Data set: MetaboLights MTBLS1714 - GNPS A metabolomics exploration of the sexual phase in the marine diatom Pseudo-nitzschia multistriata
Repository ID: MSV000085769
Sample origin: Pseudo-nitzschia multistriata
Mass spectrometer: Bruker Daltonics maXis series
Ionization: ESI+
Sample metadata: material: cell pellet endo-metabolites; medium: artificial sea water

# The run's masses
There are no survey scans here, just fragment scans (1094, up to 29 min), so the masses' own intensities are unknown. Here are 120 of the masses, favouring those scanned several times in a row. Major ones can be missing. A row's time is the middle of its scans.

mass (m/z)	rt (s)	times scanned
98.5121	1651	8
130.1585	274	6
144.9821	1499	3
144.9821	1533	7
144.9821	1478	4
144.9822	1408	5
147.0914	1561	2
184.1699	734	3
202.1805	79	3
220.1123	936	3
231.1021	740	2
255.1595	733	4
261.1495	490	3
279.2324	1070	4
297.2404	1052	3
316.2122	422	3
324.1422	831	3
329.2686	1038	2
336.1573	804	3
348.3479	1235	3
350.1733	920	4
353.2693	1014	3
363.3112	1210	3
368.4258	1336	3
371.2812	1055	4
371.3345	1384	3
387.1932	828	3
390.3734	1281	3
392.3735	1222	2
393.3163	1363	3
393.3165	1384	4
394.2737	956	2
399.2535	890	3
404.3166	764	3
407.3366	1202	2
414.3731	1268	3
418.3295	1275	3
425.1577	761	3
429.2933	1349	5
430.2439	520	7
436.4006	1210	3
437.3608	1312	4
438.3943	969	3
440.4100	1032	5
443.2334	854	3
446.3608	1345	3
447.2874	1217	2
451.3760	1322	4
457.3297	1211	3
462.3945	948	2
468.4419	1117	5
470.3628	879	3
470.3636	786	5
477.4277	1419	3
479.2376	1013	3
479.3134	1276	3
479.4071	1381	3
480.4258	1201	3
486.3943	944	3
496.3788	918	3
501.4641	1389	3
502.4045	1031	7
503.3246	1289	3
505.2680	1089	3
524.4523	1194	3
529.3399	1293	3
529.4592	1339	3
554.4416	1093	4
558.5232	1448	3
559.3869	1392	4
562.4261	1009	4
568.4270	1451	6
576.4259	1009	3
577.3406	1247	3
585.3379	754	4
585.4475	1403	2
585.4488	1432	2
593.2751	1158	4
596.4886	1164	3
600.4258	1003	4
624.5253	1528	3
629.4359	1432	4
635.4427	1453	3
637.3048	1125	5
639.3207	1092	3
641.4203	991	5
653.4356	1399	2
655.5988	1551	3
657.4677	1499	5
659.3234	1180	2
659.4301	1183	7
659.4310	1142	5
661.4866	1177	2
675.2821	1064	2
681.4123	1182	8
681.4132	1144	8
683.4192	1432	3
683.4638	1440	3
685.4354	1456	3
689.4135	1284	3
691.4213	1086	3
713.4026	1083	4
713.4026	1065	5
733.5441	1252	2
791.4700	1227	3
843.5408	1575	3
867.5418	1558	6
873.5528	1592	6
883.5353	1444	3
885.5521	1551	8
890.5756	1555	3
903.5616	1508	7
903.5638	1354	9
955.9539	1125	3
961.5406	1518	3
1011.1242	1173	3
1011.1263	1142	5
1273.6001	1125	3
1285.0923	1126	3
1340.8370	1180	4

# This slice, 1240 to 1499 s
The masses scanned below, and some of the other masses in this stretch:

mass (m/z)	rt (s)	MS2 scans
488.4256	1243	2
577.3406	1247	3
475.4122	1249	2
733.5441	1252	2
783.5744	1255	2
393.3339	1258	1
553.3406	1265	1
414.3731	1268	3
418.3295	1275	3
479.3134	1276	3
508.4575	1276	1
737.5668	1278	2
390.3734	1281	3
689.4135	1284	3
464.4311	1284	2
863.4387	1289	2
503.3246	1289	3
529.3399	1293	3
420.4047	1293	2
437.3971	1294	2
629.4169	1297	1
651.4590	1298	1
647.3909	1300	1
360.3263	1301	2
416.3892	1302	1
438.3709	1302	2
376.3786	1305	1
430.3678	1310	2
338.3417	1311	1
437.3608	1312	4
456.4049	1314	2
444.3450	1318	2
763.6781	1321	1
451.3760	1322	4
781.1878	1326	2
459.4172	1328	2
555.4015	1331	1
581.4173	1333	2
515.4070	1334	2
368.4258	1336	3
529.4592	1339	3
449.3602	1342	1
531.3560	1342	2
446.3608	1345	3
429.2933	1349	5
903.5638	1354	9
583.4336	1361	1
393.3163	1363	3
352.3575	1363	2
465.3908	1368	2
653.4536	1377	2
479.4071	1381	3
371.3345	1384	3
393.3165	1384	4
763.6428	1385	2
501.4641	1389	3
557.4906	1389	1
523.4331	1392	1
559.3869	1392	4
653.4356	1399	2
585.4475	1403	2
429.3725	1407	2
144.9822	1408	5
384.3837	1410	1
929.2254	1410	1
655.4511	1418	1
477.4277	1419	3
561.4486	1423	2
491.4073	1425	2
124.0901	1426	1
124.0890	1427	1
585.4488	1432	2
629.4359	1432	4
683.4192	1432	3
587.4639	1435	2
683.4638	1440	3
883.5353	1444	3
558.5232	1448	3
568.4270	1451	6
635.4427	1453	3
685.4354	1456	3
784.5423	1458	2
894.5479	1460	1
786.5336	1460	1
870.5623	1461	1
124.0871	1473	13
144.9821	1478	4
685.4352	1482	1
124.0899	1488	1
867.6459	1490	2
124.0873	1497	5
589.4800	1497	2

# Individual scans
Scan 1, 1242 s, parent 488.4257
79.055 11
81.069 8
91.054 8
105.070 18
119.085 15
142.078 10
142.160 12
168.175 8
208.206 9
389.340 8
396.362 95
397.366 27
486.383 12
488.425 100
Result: Low-mass fragments fit 168.175 C11H22N+, 142.160 C9H20N+, 119.085 C9H11+, 105.070 C8H9+, 91.054 C7H7+, 81.069 C6H9+, 79.055 C6H7+. Tentative formulas, best first: C35H54N+, score 0.39. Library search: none.

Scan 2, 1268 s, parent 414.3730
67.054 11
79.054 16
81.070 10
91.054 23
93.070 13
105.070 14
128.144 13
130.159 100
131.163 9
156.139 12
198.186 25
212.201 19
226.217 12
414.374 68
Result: Likely formula C28H47NO ([M+H]+, ion C28H48NO+).
Fragment ions:
414.374 C28H48NO+ precursor
226.217 C14H28NO+
212.201 C13H26NO+
198.186 C12H24NO+
156.139 C9H18NO+
130.159 C8H20N+
128.144 C8H18N+
105.070 C8H9+
93.070 C7H9+
91.054 C7H7+
81.070 C6H9+
79.054 C6H7+
67.054 C5H7+
Structure candidates for C28H47NO [M+H]+, most likely first:
CCC=CCC=CCC=CCC=CCC=CCCCC(=O)N(CCCC)CCCC (in silico): 0.14
CCC=CCC=CCC=CCC=CCC=CCCCC(=O)NCCCCCCCC (in silico): 0.06
something else: 0.80

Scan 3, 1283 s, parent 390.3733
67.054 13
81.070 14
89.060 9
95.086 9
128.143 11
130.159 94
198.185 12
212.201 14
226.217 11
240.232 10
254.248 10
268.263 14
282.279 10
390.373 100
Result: Likely formula C26H47NO ([M+H]+, ion C26H48NO+). Class: Fatty Acyls.
Fragment ions:
390.373 C26H48NO+ precursor
282.279 C18H36NO+
268.263 C17H34NO+
254.248 C16H32NO+
240.232 C15H30NO+
226.217 C14H28NO+
212.201 C13H26NO+
198.185 C12H24NO+
130.159 C8H20N+
128.143 C8H18N+
95.086 C7H11+
81.070 C6H9+
67.054 C5H7+
Structure candidates for C26H47NO [M+H]+, most likely first:
N-octyloctadeca-9,12,15-trienamide, CCC=CCC=CCC=CCCCCCCCC(=O)NCCCCCCCC: 0.44
CCC=CCC=CCC=CCCCCCCCC(=O)N(CCCC)CCCC (in silico): 0.03
something else: 0.53

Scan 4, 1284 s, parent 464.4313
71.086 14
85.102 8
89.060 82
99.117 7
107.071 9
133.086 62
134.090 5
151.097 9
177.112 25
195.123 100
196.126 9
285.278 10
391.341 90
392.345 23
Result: Likely formula C26H54O5 ([M+NH4]+, ion C26H58NO5+). Class: Organooxygen compounds.
Fragment ions:
391.341 C22H47O5+
195.123 C8H19O5+
151.097 C6H15O4+
107.071 C4H11O3+
99.117 C7H15+
85.102 C6H13+
71.086 C5H11+
Structure candidates for C26H54O5 [M+NH4]+, most likely first:
2-[2-[2-(2-octadecoxyethoxy)ethoxy]ethoxy]ethanol, CCCCCCCCCCCCCCCCCCOCCOCCOCCOCCO: 0.09
CCCCCCCCCCCCCCOCCOCCOCCOCCOC(C)(C)C (in silico): 0.03
something else: 0.88

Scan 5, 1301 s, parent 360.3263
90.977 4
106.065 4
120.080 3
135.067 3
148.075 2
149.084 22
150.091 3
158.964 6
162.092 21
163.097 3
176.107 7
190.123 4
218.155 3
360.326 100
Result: Ion formula probably C24H42NO+.
Fragment ions:
360.326 C24H42NO+ precursor
218.155 C14H20NO+
190.123 C12H16NO+
176.107 C11H14NO+
162.092 C10H12NO+
150.091 C9H12NO+
149.084 C9H11NO+•
148.075 C9H10NO+
135.067 C8H9NO+•
120.080 C8H10N+
106.065 C7H8N+

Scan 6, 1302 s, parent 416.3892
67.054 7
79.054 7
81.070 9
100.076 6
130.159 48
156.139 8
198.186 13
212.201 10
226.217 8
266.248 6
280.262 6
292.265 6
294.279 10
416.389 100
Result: Ion formula probably C28H50NO+.
Fragment ions:
416.389 C28H50NO+ precursor
294.279 C19H36NO+
292.265 C19H34NO+
266.248 C17H32NO+
226.217 C14H28NO+
212.201 C13H26NO+
198.186 C12H24NO+
156.139 C9H18NO+
130.159 C8H20N+
100.076 C5H10NO+
81.070 C6H9+
79.054 C6H7+
67.054 C5H7+
Structure candidates for C28H49NO [M+H]+, most likely first:
CC(C)CCCC(C)C1CCC2C3C(C)CC4N(C)C(=O)CCC4(C)C3CCC12C: 0.19
CCC1CC2NC(=O)CCC2(C)C2CCC3(C)C(C(C)CCCC(C)C)CCC3C12: 0.04
something else: 0.77

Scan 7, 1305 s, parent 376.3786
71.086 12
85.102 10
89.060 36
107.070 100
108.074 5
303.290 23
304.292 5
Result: Likely formula C22H46O3 ([M+NH4]+, ion C22H50NO3+).
Fragment ions:
303.290 C18H39O3+
107.070 C4H11O3+
85.102 C6H13+
71.086 C5H11+
Structure candidates for C22H46O3 [M+NH4]+, most likely first:
2-(2-octadecoxyethoxy)ethanol, CCCCCCCCCCCCCCCCCCOCCOCCO: 0.42
2-[2-(16-methylheptadecoxy)ethoxy]ethanol, CC(C)CCCCCCCCCCCCCCCOCCOCCO: 0.16
something else: 0.42

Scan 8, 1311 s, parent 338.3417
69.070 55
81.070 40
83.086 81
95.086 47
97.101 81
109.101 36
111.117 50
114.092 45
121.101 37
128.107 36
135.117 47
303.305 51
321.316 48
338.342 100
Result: C22H43NO, seen as [M+H]+: FA 22:1 amide.
Fragment ions:
338.342 C22H44NO+ precursor
321.316 C22H41O+
303.305 C22H39+
135.117 C10H15+
128.107 C7H14NO+
121.101 C9H13+
114.092 C6H12NO+
111.117 C8H15+
109.101 C8H13+
97.101 C7H13+
95.086 C7H11+
83.086 C6H11+
81.070 C6H9+
69.070 C5H9+

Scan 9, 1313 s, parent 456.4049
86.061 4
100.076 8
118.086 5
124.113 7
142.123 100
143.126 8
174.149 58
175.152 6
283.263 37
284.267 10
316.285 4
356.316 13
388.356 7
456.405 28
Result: Ion formula probably C27H54NO4+.
Fragment ions:
456.405 C27H54NO4+ precursor
356.316 C21H42NO3+
316.285 C18H38NO3+
283.263 C18H35O2+
174.149 C9H20NO2+
142.123 C8H16NO+
124.113 C8H14N+
118.086 C5H12NO2+
100.076 C5H10NO+
86.061 C4H8NO+

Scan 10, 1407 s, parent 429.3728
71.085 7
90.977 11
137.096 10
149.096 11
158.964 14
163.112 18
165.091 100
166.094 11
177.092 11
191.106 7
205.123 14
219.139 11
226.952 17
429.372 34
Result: Ion formula probably C29H49O2+. Class: Prenol lipids.
Fragment ions:
429.372 C29H49O2+ precursor
219.139 C14H19O2+
205.123 C13H17O2+
191.106 C12H15O2+
177.092 C11H13O2+
165.091 C10H13O2+
163.112 C11H15O+
149.096 C10H13O+
137.096 C9H13O+
71.085 C5H11+

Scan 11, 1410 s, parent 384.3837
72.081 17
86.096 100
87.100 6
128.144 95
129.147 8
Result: Composition C24H50NO2+; not identified further.
Fragment ions:
128.144 C8H18N+
86.096 C5H12N+
72.081 C4H10N+

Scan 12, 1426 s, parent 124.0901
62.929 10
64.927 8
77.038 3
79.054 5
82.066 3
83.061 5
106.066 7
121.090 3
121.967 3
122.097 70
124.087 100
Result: Low-mass fragments fit 79.054 C6H7+. No formula scored well. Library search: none.

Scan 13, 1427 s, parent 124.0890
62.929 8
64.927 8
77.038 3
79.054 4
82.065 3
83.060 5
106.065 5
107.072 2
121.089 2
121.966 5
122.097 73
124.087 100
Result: Low-mass fragments fit 79.054 C6H7+. No formula scored well. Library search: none.

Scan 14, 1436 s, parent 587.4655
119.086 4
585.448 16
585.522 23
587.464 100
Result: Composition C35H64NaO5+; not identified further. A better scan would help confirm this.

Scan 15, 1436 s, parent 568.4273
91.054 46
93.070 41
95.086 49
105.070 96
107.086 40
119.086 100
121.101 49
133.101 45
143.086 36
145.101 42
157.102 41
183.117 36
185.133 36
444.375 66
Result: Low-mass fragments fit 157.102 C12H13+, 145.101 C11H13+, 143.086 C11H11+, 133.101 C10H13+, 121.101 C9H13+, 119.086 C9H11+, 107.086 C8H11+, 105.070 C8H9+, 95.086 C7H11+, 93.070 C7H9+, 91.054 C7H7+. Often a marker: 91.054 (benzyl or tropylium); isomers are possible. Tentative formulas, best first: C36H59NO2P+, score 0.10. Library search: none.

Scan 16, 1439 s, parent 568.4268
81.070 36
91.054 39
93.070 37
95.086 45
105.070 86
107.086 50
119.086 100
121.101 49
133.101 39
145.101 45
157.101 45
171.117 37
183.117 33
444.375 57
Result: Low-mass fragments fit 171.117 C13H15+, 157.101 C12H13+, 145.101 C11H13+, 133.101 C10H13+, 121.101 C9H13+, 119.086 C9H11+, 107.086 C8H11+, 105.070 C8H9+, 95.086 C7H11+, 93.070 C7H9+, 91.054 C7H7+, 81.070 C6H9+. Often a marker: 91.054 (benzyl or tropylium); isomers are possible. Tentative formulas, best first: C38H54N3O+, score 0.28. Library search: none.

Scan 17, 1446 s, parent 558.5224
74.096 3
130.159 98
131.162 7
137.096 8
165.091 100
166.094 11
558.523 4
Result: Tentative formulas, best first: C37H68NO2+, score 0.50. If right, neutral C37H67NO2, [M+H]+. If C37H68NO2+: assigned product ions: 165.091 C10H13O2+, 137.096 C9H13O+, 130.159 C8H20N+. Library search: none.

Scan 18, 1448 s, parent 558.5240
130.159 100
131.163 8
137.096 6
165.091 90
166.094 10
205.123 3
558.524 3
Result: Tentative formulas, best first: C37H68NO2+, score 0.84. If right, neutral C37H67NO2, [M+H]+. If C37H68NO2+: assigned ions: 165.091 C10H13O2+, 137.096 C9H13O+, 130.159 C8H20N+. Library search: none.

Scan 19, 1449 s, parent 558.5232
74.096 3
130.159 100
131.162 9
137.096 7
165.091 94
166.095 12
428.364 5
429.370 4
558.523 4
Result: Low-mass fragments fit 130.159 C8H20N+. Tentative formulas, best first: C37H68NO2+, score 0.50. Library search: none.

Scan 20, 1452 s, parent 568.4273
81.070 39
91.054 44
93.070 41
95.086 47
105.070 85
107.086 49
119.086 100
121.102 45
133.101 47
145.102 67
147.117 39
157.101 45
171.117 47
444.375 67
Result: Low-mass fragments fit 171.117 C13H15+, 157.101 C12H13+, 147.117 C11H15+, 145.102 C11H13+, 133.101 C10H13+, 121.102 C9H13+, 119.086 C9H11+, 107.086 C8H11+, 105.070 C8H9+, 95.086 C7H11+, 93.070 C7H9+, 91.054 C7H7+, 81.070 C6H9+. Often a marker: 91.054 (benzyl or tropylium); isomers are possible. Tentative formulas, best first: C36H59NO2P+, score 0.10. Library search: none.

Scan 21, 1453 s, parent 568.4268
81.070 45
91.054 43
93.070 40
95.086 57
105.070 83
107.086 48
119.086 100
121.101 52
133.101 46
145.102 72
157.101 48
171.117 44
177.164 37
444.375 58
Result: Low-mass fragments fit 171.117 C13H15+, 157.101 C12H13+, 145.102 C11H13+, 133.101 C10H13+, 121.101 C9H13+, 119.086 C9H11+, 107.086 C8H11+, 105.070 C8H9+, 95.086 C7H11+, 93.070 C7H9+, 91.054 C7H7+, 81.070 C6H9+. Often a marker: 91.054 (benzyl or tropylium); isomers are possible. Tentative formulas, best first: C38H54N3O+, score 0.27. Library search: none.

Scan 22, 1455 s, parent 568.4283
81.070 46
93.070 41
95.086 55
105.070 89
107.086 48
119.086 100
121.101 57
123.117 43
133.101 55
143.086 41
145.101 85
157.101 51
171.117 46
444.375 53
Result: Low-mass fragments fit 171.117 C13H15+, 157.101 C12H13+, 145.101 C11H13+, 143.086 C11H11+, 133.101 C10H13+, 123.117 C9H15+, 121.101 C9H13+, 119.086 C9H11+, 107.086 C8H11+, 105.070 C8H9+, 95.086 C7H11+, 93.070 C7H9+, 81.070 C6H9+. Tentative formulas, best first: C36H59NO2P+, score 0.15. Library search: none.

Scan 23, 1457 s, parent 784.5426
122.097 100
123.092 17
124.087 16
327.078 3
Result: Low-mass fragments fit 124.087 C6H10N3+, 123.092 C7H11N2+, 122.097 C8H12N+. No formula scored well. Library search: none.

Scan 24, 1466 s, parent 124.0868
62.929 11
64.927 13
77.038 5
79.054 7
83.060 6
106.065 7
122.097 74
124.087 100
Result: Ion formula probably C6H10N3+.

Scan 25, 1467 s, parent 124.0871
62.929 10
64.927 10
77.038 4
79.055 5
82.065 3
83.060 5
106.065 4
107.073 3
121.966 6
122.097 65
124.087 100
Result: Ion formula probably C6H10N3+.

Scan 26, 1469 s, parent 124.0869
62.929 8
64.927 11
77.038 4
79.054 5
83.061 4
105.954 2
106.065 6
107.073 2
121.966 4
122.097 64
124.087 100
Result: Ion formula probably C6H10N3+.

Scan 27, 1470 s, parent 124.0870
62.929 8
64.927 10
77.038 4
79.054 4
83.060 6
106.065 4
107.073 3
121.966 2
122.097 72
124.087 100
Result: Ion formula probably C6H10N3+.

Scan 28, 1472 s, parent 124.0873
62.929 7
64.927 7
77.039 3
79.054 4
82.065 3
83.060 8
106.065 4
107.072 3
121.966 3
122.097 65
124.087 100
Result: Ion formula probably C6H10N3+.

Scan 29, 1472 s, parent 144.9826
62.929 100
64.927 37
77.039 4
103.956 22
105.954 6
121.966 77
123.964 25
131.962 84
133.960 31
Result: Likely inorganic or metal-containing ion.

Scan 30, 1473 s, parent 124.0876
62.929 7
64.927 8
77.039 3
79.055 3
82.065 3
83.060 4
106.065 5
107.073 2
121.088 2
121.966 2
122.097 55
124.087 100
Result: Ion formula probably C6H10N3+.

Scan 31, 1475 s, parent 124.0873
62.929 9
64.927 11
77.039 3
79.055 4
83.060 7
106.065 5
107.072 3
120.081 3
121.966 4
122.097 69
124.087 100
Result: Ion formula probably C6H10N3+.

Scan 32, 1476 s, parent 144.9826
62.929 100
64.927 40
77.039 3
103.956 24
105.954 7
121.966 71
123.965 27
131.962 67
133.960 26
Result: Likely inorganic or metal-containing ion.

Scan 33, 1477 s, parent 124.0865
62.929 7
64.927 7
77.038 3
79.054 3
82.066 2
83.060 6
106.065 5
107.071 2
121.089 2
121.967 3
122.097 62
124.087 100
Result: Ion formula probably C6H10N3+. This spectrum alone may not be enough to confirm it.

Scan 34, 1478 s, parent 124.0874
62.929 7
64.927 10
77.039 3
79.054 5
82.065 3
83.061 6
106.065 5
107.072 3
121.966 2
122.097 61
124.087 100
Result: Ion formula probably C6H10N3+.

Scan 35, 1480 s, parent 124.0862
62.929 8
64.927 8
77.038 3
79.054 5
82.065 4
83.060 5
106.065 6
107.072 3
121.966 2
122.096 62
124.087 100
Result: Low-mass fragments fit 83.060 C4H7N2+, 82.065 C5H8N+, 79.054 C6H7+. No formula scored well. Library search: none.

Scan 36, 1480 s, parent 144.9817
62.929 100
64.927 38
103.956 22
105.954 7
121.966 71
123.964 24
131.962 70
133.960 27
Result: Likely inorganic or metal-containing ion.

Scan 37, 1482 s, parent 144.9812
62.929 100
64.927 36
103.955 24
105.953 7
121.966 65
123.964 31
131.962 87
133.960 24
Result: Likely inorganic or metal-containing ion.

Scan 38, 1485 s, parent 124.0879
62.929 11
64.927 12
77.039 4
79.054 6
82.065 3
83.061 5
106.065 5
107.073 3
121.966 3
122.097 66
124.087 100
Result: Low-mass fragments fit 83.061 C4H7N2+, 79.054 C6H7+, 77.039 C6H5+. No formula scored well. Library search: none.

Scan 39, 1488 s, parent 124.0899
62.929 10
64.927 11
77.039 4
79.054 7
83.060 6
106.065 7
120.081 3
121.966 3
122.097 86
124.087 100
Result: Low-mass fragments fit 79.054 C6H7+. No formula scored well. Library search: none.

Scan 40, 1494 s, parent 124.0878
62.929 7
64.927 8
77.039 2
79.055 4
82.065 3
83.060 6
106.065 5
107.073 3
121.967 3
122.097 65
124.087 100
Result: Ion formula probably C6H10N3+.

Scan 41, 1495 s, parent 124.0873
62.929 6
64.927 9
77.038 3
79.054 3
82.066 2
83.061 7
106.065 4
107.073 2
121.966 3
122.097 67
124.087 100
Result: Ion formula probably C6H10N3+.

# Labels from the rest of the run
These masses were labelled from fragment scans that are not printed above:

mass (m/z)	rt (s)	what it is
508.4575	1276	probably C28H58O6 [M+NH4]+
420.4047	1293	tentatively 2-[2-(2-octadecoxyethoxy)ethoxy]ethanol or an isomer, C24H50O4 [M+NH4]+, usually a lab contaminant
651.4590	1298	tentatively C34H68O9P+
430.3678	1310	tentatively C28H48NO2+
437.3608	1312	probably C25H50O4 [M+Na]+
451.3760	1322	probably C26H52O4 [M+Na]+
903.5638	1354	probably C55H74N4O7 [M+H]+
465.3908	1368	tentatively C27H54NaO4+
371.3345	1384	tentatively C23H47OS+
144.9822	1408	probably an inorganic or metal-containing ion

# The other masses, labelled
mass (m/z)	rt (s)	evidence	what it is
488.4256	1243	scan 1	unknown
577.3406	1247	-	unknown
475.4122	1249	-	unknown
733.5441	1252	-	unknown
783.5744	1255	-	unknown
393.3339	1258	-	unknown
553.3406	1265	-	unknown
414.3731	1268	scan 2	probably C28H47NO [M+H]+
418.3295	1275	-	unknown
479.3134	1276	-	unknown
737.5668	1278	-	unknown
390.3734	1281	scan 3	probably C26H47NO [M+H]+
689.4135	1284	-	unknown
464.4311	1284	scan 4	probably C26H54O5 [M+NH4]+
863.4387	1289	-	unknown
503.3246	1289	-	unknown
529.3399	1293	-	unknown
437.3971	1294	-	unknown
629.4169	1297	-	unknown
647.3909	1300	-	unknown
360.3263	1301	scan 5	tentatively C24H42NO+
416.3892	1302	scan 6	tentatively C28H50NO+
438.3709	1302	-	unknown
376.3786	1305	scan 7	probably C22H46O3 [M+NH4]+
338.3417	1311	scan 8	putatively FA 22:1 amide, C22H43NO [M+H]+, usually a lab contaminant
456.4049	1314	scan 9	tentatively C27H54NO4+
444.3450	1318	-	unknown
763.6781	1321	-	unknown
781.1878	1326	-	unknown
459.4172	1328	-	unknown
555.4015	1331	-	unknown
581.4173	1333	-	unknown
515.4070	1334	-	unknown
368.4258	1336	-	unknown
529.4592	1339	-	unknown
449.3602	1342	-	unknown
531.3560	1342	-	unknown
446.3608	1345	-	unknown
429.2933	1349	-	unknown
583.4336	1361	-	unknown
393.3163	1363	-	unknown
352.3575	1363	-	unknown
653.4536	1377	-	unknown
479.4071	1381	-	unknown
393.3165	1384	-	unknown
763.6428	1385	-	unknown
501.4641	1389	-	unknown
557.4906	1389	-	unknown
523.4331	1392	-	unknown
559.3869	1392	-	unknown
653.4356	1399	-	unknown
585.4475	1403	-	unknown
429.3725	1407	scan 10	tentatively C29H49O2+
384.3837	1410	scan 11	C24H50NO2+
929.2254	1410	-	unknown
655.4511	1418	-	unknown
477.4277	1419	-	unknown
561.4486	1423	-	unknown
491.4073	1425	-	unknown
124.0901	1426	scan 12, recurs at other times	unknown (perhaps background, or a peak's tail)
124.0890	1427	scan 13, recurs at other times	unknown (perhaps background, or a peak's tail)
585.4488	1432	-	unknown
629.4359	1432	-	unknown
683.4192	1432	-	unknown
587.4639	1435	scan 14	probably C35H64NaO5+
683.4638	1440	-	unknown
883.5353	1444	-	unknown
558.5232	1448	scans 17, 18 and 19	unknown
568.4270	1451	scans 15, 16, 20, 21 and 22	unknown
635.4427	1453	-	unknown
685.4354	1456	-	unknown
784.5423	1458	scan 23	unknown
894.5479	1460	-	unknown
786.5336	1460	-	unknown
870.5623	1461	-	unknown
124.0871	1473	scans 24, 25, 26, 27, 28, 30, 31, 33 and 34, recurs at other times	tentatively C6H10N3+ (perhaps background, or a peak's tail)
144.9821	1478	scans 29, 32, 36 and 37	probably an inorganic or metal-containing ion
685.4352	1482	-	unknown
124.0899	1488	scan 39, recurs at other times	unknown (perhaps background, or a peak's tail)
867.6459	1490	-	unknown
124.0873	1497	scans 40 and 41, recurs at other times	tentatively C6H10N3+ (perhaps background, or a peak's tail)
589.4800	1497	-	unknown